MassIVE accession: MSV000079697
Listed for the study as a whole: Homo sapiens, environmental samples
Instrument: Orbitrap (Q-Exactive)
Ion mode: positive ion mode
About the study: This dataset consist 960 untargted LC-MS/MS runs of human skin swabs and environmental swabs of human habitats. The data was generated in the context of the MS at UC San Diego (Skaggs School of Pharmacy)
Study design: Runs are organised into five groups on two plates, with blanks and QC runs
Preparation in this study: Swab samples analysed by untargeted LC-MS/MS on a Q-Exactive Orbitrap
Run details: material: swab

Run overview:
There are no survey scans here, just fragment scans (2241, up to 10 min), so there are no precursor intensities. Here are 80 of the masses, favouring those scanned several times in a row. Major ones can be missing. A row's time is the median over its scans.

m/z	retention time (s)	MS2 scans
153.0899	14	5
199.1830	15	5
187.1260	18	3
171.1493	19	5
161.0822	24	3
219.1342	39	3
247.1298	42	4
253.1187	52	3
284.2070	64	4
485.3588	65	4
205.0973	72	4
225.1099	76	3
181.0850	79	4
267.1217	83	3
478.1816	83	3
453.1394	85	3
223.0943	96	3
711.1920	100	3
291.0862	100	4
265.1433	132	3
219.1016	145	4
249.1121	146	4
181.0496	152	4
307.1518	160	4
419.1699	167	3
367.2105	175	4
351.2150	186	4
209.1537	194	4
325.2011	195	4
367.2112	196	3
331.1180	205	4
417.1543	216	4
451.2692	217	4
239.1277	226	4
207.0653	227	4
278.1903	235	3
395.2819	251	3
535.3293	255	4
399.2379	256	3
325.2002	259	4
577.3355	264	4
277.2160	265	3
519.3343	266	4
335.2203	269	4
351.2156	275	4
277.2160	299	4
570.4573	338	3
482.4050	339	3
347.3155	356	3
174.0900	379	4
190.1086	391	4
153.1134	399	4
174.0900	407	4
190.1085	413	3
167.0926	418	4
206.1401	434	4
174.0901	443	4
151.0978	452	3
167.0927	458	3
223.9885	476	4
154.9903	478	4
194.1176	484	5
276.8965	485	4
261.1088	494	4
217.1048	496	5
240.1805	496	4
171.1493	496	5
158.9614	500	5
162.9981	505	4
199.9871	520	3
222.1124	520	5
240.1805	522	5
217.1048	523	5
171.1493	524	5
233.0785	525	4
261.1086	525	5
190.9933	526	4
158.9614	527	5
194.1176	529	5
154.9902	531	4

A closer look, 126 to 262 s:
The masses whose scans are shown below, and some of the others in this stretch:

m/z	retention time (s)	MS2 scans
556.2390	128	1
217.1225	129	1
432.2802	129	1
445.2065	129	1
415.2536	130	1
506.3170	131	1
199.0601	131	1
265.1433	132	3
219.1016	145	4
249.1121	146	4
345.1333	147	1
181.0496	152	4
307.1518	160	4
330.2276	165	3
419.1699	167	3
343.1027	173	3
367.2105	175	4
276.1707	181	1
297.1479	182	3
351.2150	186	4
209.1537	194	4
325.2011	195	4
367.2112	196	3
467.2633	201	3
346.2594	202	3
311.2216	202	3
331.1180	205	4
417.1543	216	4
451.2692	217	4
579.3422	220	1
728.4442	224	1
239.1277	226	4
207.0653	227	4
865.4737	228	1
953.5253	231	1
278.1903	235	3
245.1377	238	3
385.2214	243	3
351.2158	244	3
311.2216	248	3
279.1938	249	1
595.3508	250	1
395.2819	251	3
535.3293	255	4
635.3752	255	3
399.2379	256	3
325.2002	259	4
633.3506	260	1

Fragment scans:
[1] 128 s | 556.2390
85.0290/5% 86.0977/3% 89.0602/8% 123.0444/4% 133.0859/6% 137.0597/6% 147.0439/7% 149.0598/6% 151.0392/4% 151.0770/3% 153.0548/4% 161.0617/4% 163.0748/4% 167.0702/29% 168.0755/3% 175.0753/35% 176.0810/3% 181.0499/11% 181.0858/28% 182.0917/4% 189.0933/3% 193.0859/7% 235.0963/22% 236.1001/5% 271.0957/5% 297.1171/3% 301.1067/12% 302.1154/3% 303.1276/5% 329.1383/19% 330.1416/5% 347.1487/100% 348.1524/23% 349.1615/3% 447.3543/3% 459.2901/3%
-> Likely formula C26H34O12 ([M+NH4]+, ion C26H38NO12+).
Fragment ions: m/z 85.0290 C4H5O2+ | m/z 89.0602 C4H9O2+ | m/z 133.0859 C6H13O3+ | m/z 137.0597 C8H9O2+ | m/z 147.0439 C9H7O2+ | m/z 149.0598 C9H9O2+ | m/z 151.0392 C8H7O3+ | m/z 153.0548 C8H9O3+ | m/z 163.0748 C10H11O2+ | m/z 167.0702 C9H11O3+ | m/z 175.0753 C11H11O2+ | m/z 181.0499 C9H9O4+ | m/z 181.0858 C10H13O3+ | m/z 193.0859 C11H13O3+ | m/z 235.0963 C13H15O4+ | m/z 271.0957 C16H15O4+ | m/z 301.1067 C17H17O5+ | m/z 303.1276 C10H23O10+ | m/z 329.1383 C19H21O5+ | m/z 347.1487 C19H23O6+

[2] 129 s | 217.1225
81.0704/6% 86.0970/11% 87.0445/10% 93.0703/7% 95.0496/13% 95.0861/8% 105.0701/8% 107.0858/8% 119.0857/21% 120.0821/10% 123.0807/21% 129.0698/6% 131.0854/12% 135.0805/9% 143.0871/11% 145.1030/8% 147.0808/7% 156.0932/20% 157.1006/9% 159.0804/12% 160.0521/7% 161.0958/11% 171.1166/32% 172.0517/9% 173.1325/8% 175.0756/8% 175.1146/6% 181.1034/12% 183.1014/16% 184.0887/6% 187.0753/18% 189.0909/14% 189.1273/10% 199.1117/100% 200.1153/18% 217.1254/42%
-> Formula only (level 4): ion C14H17O2+; adduct uncertain.
Fragment ions: m/z 81.0704 C6H9+ | m/z 87.0445 C4H7O2+ | m/z 93.0703 C7H9+ | m/z 95.0496 C6H7O+ | m/z 95.0861 C7H11+ | m/z 105.0701 C8H9+ | m/z 107.0858 C8H11+ | m/z 119.0857 C9H11+ | m/z 129.0698 C10H9+ | m/z 131.0854 C10H11+ | m/z 147.0808 C10H11O+ | m/z 156.0932 C12H12+• | m/z 157.1006 C12H13+ | m/z 159.0804 C11H11O+ | m/z 161.0958 C11H13O+ | m/z 171.1166 C13H15+ | m/z 173.1325 C13H17+ | m/z 175.0756 C11H11O2+ | m/z 187.0753 C12H11O2+ | m/z 189.0909 C12H13O2+ | m/z 189.1273 C13H17O+ | m/z 199.1117 C14H15O+

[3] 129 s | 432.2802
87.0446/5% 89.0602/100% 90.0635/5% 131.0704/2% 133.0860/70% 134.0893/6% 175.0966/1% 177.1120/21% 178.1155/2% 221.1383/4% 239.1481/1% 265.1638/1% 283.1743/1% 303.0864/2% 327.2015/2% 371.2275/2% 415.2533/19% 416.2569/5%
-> Likely Nonaethylene glycol, OCCOCCOCCOCCOCCOCCOCCOCCOCCO (C18H38O10, [M+NH4]+).
Fragment ions: m/z 87.0446 C4H7O2+ | m/z 89.0602 C4H9O2+ | m/z 133.0860 C6H13O3+ | m/z 177.1120 C8H17O4+ | m/z 221.1383 C10H21O5+ | m/z 415.2533 C18H39O10+
Chance of each structure for C18H38O10 [M+NH4]+: Nonaethylene glycol, OCCOCCOCCOCCOCCOCCOCCOCCOCCO, p=0.88 | something else, p=0.12

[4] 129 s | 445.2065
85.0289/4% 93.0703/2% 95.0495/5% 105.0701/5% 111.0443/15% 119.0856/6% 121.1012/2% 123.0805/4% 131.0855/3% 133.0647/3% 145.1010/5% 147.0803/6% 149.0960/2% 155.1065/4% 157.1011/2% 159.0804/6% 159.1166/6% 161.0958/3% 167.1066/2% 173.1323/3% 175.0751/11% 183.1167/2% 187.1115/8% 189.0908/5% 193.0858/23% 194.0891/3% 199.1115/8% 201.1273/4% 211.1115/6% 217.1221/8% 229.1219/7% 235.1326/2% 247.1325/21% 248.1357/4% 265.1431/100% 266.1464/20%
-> [M+H]+ of C21H32O10; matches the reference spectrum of CC(C=CC1(O)C2(C)COC1(C)CC(OC1OC(CO)C(O)C(O)C1O)C2)=CC(=O)O. A positional isomer or stereoisomer could give the same spectrum.
Fragment ions: m/z 85.0289 C4H5O2+ | m/z 95.0495 C6H7O+ | m/z 105.0701 C8H9+ | m/z 111.0443 C6H7O2+ | m/z 119.0856 C9H11+ | m/z 121.1012 C9H13+ | m/z 131.0855 C10H11+ | m/z 133.0647 C9H9O+ | m/z 145.1010 C11H13+ | m/z 147.0803 C10H11O+ | m/z 157.1011 C12H13+ | m/z 159.0804 C11H11O+ | m/z 159.1166 C12H15+ | m/z 161.0958 C11H13O+ | m/z 173.1323 C13H17+ | m/z 175.0751 C11H11O2+ | m/z 183.1167 C14H15+ | m/z 187.1115 C13H15O+ | m/z 189.0908 C12H13O2+ | m/z 193.0858 C11H13O3+ | m/z 199.1115 C14H15O+ | m/z 201.1273 C14H17O+ | m/z 211.1115 C15H15O+ | m/z 217.1221 C14H17O2+ | m/z 229.1219 C15H17O2+ | m/z 247.1325 C15H19O3+ | m/z 265.1431 C15H21O4+

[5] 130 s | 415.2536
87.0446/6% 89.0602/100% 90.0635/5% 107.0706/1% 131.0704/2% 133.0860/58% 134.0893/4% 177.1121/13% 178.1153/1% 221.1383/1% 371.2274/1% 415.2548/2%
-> Comes out with scan 3, and together they fit one molecule, C18H38O10, as [M+NH4]+ there and [M+H]+ here. Level 3: C18H38O10 | [M+H]+ | Nonaethylene glycol or isomer | OCCOCCOCCOCCOCCOCCOCCOCCOCCO.
Fragment ions: m/z 87.0446 C4H7O2+ | m/z 89.0602 C4H9O2+ | m/z 107.0706 C4H11O3+ | m/z 131.0704 C6H11O3+ | m/z 133.0860 C6H13O3+ | m/z 177.1121 C8H17O4+ | m/z 221.1383 C10H21O5+ | m/z 371.2274 C16H35O9+ | m/z 415.2548 C18H39O10+ (precursor)

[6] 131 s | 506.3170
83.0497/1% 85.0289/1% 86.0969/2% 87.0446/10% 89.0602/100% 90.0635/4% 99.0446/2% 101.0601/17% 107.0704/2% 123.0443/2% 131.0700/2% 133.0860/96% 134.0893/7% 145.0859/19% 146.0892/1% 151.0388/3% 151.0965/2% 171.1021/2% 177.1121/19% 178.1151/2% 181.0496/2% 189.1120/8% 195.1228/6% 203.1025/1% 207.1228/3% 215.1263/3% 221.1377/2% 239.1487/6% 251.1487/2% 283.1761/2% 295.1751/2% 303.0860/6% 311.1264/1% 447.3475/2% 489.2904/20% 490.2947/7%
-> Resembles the [M+NH4]+ spectrum of undecaethylene glycol (OCCOCCOCCOCCOCCOCCOCCOCCOCCOCCOCCO, m/z 520.3328); the precursor differs by -CH2. (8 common, 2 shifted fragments) Ion C21H48NO12+, neutral C21H44O12. The formula is firmer than the structure.
Fragment ions: m/z 87.0446 C4H7O2+ | m/z 89.0602 C4H9O2+ | m/z 131.0700 C6H11O3+ | m/z 133.0860 C6H13O3+ | m/z 177.1121 C8H17O4+ | m/z 207.1228 C9H19O5+ | m/z 221.1377 C10H21O5+ | m/z 489.2904 C21H45O12+

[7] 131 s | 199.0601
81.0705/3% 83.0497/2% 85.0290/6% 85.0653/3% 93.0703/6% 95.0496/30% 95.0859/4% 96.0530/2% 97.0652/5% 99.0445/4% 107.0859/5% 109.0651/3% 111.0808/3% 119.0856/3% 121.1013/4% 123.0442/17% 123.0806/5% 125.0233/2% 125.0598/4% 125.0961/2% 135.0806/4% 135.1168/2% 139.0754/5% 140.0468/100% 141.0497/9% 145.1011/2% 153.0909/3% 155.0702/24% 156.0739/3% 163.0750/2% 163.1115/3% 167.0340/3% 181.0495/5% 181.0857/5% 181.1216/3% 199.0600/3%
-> Formula C9H10O5, ion [M+H]+. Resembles Syringic acid (COc1cc(C(=O)O)cc(OC)c1O) but not peak for peak; possibly an isomer.
Fragment ions: m/z 95.0496 C6H7O+ | m/z 97.0652 C6H9O+ | m/z 123.0442 C7H7O2+ | m/z 125.0233 C6H5O3+ | m/z 140.0468 C7H8O3+• | m/z 155.0702 C8H11O3+ | m/z 167.0340 C8H7O4+ | m/z 181.0495 C9H9O4+ | m/z 199.0600 C9H11O5+ (precursor)

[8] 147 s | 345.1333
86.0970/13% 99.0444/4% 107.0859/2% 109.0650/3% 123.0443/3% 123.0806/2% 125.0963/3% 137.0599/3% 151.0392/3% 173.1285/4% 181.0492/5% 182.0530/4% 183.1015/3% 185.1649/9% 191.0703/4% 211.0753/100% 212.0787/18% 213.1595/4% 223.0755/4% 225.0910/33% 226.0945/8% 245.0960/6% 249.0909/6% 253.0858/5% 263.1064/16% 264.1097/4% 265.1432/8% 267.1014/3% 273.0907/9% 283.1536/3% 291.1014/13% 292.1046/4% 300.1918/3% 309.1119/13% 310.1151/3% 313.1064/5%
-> Losses from the precursor: 2 H2O to 309.1119, 3 H2O to 291.1014. Small ions: 86.0970 C5H12N+.

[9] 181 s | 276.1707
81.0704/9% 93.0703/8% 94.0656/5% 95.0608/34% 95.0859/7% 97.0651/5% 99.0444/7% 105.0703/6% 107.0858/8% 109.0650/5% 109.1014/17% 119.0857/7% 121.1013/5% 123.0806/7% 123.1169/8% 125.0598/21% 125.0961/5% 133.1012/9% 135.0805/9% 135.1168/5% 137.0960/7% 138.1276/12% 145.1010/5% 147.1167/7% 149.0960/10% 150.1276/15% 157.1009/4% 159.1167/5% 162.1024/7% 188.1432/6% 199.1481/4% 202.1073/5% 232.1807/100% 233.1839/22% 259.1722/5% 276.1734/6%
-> Ion formula probably C15H22N3O2+. This scan alone may not settle the call.
Fragment ions: m/z 81.0704 C6H9+ | m/z 93.0703 C7H9+ | m/z 94.0656 C6H8N+ | m/z 95.0608 C5H7N2+ | m/z 95.0859 C7H11+ | m/z 99.0444 C5H7O2+ | m/z 105.0703 C8H9+ | m/z 107.0858 C8H11+ | m/z 109.0650 C7H9O+ | m/z 109.1014 C8H13+ | m/z 119.0857 C9H11+ | m/z 121.1013 C9H13+ | m/z 123.1169 C9H15+ | m/z 125.0598 C7H9O2+ | m/z 133.1012 C10H13+ | m/z 135.1168 C10H15+ | m/z 137.0960 C9H13O+ | m/z 138.1276 C9H16N+ | m/z 145.1010 C11H13+ | m/z 147.1167 C11H15+ | m/z 149.0960 C10H13O+ | m/z 150.1276 C10H16N+ | m/z 157.1009 C12H13+ | m/z 159.1167 C12H15+ | m/z 162.1024 C9H12N3+ | m/z 188.1432 C13H18N+ | m/z 232.1807 C14H22N3+ | m/z 276.1734 C15H22N3O2+ (precursor)
Chance of each structure for C15H21N3O2 [M+H]+: CCCCCc1cccn1C(Cc1cnc[nH]1)C(=O)O (in silico), p=0.10 | something else, p=0.90

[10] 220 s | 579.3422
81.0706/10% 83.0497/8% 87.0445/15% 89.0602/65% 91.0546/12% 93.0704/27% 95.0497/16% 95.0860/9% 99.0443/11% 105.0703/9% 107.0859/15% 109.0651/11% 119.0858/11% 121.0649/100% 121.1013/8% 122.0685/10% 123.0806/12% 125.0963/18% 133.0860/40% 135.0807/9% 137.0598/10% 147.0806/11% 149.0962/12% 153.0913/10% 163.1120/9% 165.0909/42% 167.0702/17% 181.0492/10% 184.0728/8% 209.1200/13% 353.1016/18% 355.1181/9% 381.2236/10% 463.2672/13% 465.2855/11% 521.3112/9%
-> Small ions: 163.1120 C11H15O+, 149.0962 C10H13O+, 133.0860 C6H13O3+, 121.1013 C9H13+, 121.0649 C8H9O+, 119.0858 C9H11+, 109.0651 C7H9O+, 107.0859 C8H11+, 105.0703 C8H9+, 99.0443 C5H7O2+, 95.0860 C7H11+, 95.0497 C6H7O+, 93.0704 C7H9+, 91.0546 C7H7+, 89.0602 C4H9O2+, 87.0445 C4H7O2+, 83.0497 C5H7O+, 81.0706 C6H9+. Commonly read as 133.0860 (polyethylene glycol unit), 89.0602 (polyethylene glycol unit), though other structures fit.

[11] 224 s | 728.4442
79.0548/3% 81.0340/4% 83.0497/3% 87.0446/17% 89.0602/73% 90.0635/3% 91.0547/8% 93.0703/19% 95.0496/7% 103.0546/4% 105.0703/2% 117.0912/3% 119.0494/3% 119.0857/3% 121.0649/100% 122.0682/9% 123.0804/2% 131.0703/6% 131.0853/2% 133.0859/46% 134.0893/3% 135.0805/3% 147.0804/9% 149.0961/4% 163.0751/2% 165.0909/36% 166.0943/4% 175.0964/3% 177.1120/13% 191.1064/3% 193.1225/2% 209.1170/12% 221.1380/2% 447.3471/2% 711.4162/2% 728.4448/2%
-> Tentatively OCCOCCOCCOCCOCCOCCOCCOCCOCCOCCOCCOCCOCCOCCOc1ccccc1 (C34H62O15, [M+NH4]+).
Fragment ions: m/z 81.0340 C5H5O+ | m/z 87.0446 C4H7O2+ | m/z 89.0602 C4H9O2+ | m/z 91.0547 C7H7+ | m/z 93.0703 C7H9+ | m/z 95.0496 C6H7O+ | m/z 121.0649 C8H9O+ | m/z 131.0703 C6H11O3+ | m/z 133.0859 C6H13O3+ | m/z 147.0804 C10H11O+ | m/z 165.0909 C10H13O2+ | m/z 177.1120 C8H17O4+ | m/z 209.1170 C12H17O3+ | m/z 728.4448 C34H66NO15+ (precursor)
Chance of each structure for C34H62O15 [M+NH4]+: OCCOCCOCCOCCOCCOCCOCCOCCOCCOCCOCCOCCOCCOCCOc1ccccc1, p=0.64 | something else, p=0.36

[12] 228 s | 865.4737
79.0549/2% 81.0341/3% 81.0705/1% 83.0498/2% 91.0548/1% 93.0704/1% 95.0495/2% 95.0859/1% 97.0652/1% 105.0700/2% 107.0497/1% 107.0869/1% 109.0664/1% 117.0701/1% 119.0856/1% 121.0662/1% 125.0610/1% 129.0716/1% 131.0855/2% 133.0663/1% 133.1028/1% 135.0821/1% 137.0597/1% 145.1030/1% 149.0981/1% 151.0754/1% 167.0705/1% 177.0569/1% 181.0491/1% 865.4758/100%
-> Small ions: 131.0855 C10H11+, 119.0856 C9H11+, 117.0701 C9H9+, 107.0497 C7H7O+, 105.0700 C8H9+, 97.0652 C6H9O+, 95.0859 C7H11+, 95.0495 C6H7O+, 93.0704 C7H9+, 91.0548 C7H7+, 83.0498 C5H7O+, 81.0705 C6H9+, 81.0341 C5H5O+, 79.0549 C6H7+. Commonly read as 91.0548 (benzyl or tropylium), though other structures fit.

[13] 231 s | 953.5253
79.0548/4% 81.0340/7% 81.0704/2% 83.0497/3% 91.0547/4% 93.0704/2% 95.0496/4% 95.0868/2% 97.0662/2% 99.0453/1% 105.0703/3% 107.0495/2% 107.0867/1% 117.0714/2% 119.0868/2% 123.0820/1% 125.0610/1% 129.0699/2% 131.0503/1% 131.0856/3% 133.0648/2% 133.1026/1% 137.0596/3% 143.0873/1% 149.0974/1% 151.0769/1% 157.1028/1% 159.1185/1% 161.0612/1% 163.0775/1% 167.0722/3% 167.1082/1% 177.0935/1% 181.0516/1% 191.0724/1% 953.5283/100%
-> Small ions: 131.0856 C10H11+, 129.0699 C10H9+, 107.0495 C7H7O+, 105.0703 C8H9+, 95.0496 C6H7O+, 93.0704 C7H9+, 91.0547 C7H7+, 83.0497 C5H7O+, 81.0704 C6H9+, 81.0340 C5H5O+, 79.0548 C6H7+. Commonly read as 91.0547 (benzyl or tropylium), though other structures fit.

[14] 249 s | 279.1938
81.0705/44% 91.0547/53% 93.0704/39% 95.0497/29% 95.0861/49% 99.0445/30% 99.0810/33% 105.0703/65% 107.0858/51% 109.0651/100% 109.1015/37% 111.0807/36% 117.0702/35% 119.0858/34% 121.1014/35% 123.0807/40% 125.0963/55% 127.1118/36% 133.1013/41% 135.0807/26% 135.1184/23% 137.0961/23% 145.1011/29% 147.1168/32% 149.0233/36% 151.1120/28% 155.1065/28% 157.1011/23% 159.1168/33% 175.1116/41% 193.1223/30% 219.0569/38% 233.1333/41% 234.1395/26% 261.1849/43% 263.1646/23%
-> Small ions: 159.1168 C12H15+, 155.1065 C9H15O2+, 151.1120 C10H15O+, 147.1168 C11H15+, 145.1011 C11H13+, 137.0961 C9H13O+, 133.1013 C10H13+, 127.1118 C8H15O+, 121.1014 C9H13+, 119.0858 C9H11+, 117.0702 C9H9+, 111.0807 C7H11O+, 109.1015 C8H13+, 109.0651 C7H9O+, 107.0858 C8H11+, 99.0810 C6H11O+, 99.0445 C5H7O2+, 95.0861 C7H11+, 81.0705 C6H9+.

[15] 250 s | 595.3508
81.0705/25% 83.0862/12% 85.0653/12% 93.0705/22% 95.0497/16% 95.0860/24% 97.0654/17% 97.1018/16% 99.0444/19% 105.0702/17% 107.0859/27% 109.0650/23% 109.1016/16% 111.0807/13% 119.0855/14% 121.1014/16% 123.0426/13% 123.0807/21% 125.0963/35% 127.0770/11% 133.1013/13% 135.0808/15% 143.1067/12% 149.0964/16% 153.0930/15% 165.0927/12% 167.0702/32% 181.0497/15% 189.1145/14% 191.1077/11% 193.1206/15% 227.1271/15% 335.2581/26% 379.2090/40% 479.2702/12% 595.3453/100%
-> Small ions: 149.0964 C10H13O+, 143.1067 C8H15O2+, 133.1013 C10H13+, 121.1014 C9H13+, 119.0855 C9H11+, 111.0807 C7H11O+, 109.1016 C8H13+, 109.0650 C7H9O+, 107.0859 C8H11+, 105.0702 C8H9+, 99.0444 C5H7O2+, 97.1018 C7H13+, 97.0654 C6H9O+, 95.0860 C7H11+, 95.0497 C6H7O+, 93.0705 C7H9+, 85.0653 C5H9O+, 83.0862 C6H11+, 81.0705 C6H9+.

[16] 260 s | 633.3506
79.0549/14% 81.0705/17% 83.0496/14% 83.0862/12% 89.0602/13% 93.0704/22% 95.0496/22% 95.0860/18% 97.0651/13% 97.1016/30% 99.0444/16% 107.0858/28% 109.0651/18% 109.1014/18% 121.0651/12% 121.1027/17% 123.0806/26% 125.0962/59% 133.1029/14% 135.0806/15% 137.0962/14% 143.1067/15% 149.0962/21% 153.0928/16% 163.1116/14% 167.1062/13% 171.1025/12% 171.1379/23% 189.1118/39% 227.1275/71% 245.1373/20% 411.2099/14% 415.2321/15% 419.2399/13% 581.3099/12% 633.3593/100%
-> Small ions: 163.1116 C11H15O+, 149.0962 C10H13O+, 143.1067 C8H15O2+, 137.0962 C9H13O+, 121.0651 C8H9O+, 109.1014 C8H13+, 109.0651 C7H9O+, 107.0858 C8H11+, 99.0444 C5H7O2+, 97.1016 C7H13+, 97.0651 C6H9O+, 95.0860 C7H11+, 95.0496 C6H7O+, 93.0704 C7H9+, 89.0602 C4H9O2+, 83.0862 C6H11+, 83.0496 C5H7O+, 81.0705 C6H9+, 79.0549 C6H7+. Commonly read as 89.0602 (polyethylene glycol unit), though other structures fit.

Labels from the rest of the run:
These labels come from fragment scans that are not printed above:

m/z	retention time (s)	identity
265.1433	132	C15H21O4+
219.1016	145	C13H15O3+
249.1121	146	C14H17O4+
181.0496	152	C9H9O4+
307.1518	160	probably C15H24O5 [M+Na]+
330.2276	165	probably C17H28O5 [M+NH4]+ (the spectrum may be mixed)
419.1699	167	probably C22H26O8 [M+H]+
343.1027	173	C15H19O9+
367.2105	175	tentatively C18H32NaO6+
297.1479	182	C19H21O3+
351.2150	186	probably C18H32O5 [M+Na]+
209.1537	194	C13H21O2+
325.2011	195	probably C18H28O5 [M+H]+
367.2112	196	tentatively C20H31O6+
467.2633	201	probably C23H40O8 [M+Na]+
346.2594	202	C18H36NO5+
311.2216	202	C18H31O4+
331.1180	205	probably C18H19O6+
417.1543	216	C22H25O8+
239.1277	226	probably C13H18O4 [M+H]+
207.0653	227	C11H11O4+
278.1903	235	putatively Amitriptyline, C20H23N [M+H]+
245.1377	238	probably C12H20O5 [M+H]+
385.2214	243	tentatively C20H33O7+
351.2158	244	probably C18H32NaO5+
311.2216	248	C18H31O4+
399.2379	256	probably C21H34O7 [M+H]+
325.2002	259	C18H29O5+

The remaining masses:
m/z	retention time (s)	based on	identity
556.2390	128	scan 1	probably C26H34O12 [M+NH4]+
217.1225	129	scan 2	C14H17O2+
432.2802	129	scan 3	likely Nonaethylene glycol, C18H38O10 [M+NH4]+, usually a lab contaminant
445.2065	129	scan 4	putatively CC(C=CC1(O)C2(C)COC1(C)CC(OC1OC(CO)C(O)C(O)C1O)C2)=CC(=O)O or an isomer, C21H32O10 [M+H]+
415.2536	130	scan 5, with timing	probably [M+H]+ of the molecule that gives 432.2802 (likely Nonaethylene glycol), usually a lab contaminant
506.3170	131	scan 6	probably C21H44O12 [M+NH4]+, in a PEG-type series, so probably a contaminant
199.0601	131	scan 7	tentatively Syringic acid or an isomer, C9H10O5 [M+H]+
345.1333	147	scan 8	not assigned
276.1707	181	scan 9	tentatively C15H22N3O2+
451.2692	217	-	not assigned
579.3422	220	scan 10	not assigned
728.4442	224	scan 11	tentatively OCCOCCOCCOCCOCCOCCOCCOCCOCCOCCOCCOCCOCCOCCOc1ccccc1, C34H62O15 [M+NH4]+, usually a lab contaminant
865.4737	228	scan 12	not assigned
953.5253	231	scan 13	not assigned
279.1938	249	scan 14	not assigned
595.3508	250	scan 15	not assigned
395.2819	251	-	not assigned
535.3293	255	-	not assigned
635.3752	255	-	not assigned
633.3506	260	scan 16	not assigned

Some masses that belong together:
- At 129 s, 2 masses probably come from one molecule, likely Nonaethylene glycol (C18H38O10), usually a lab contaminant: 432.2802 [M+NH4]+ and 415.2536 [M+H]+.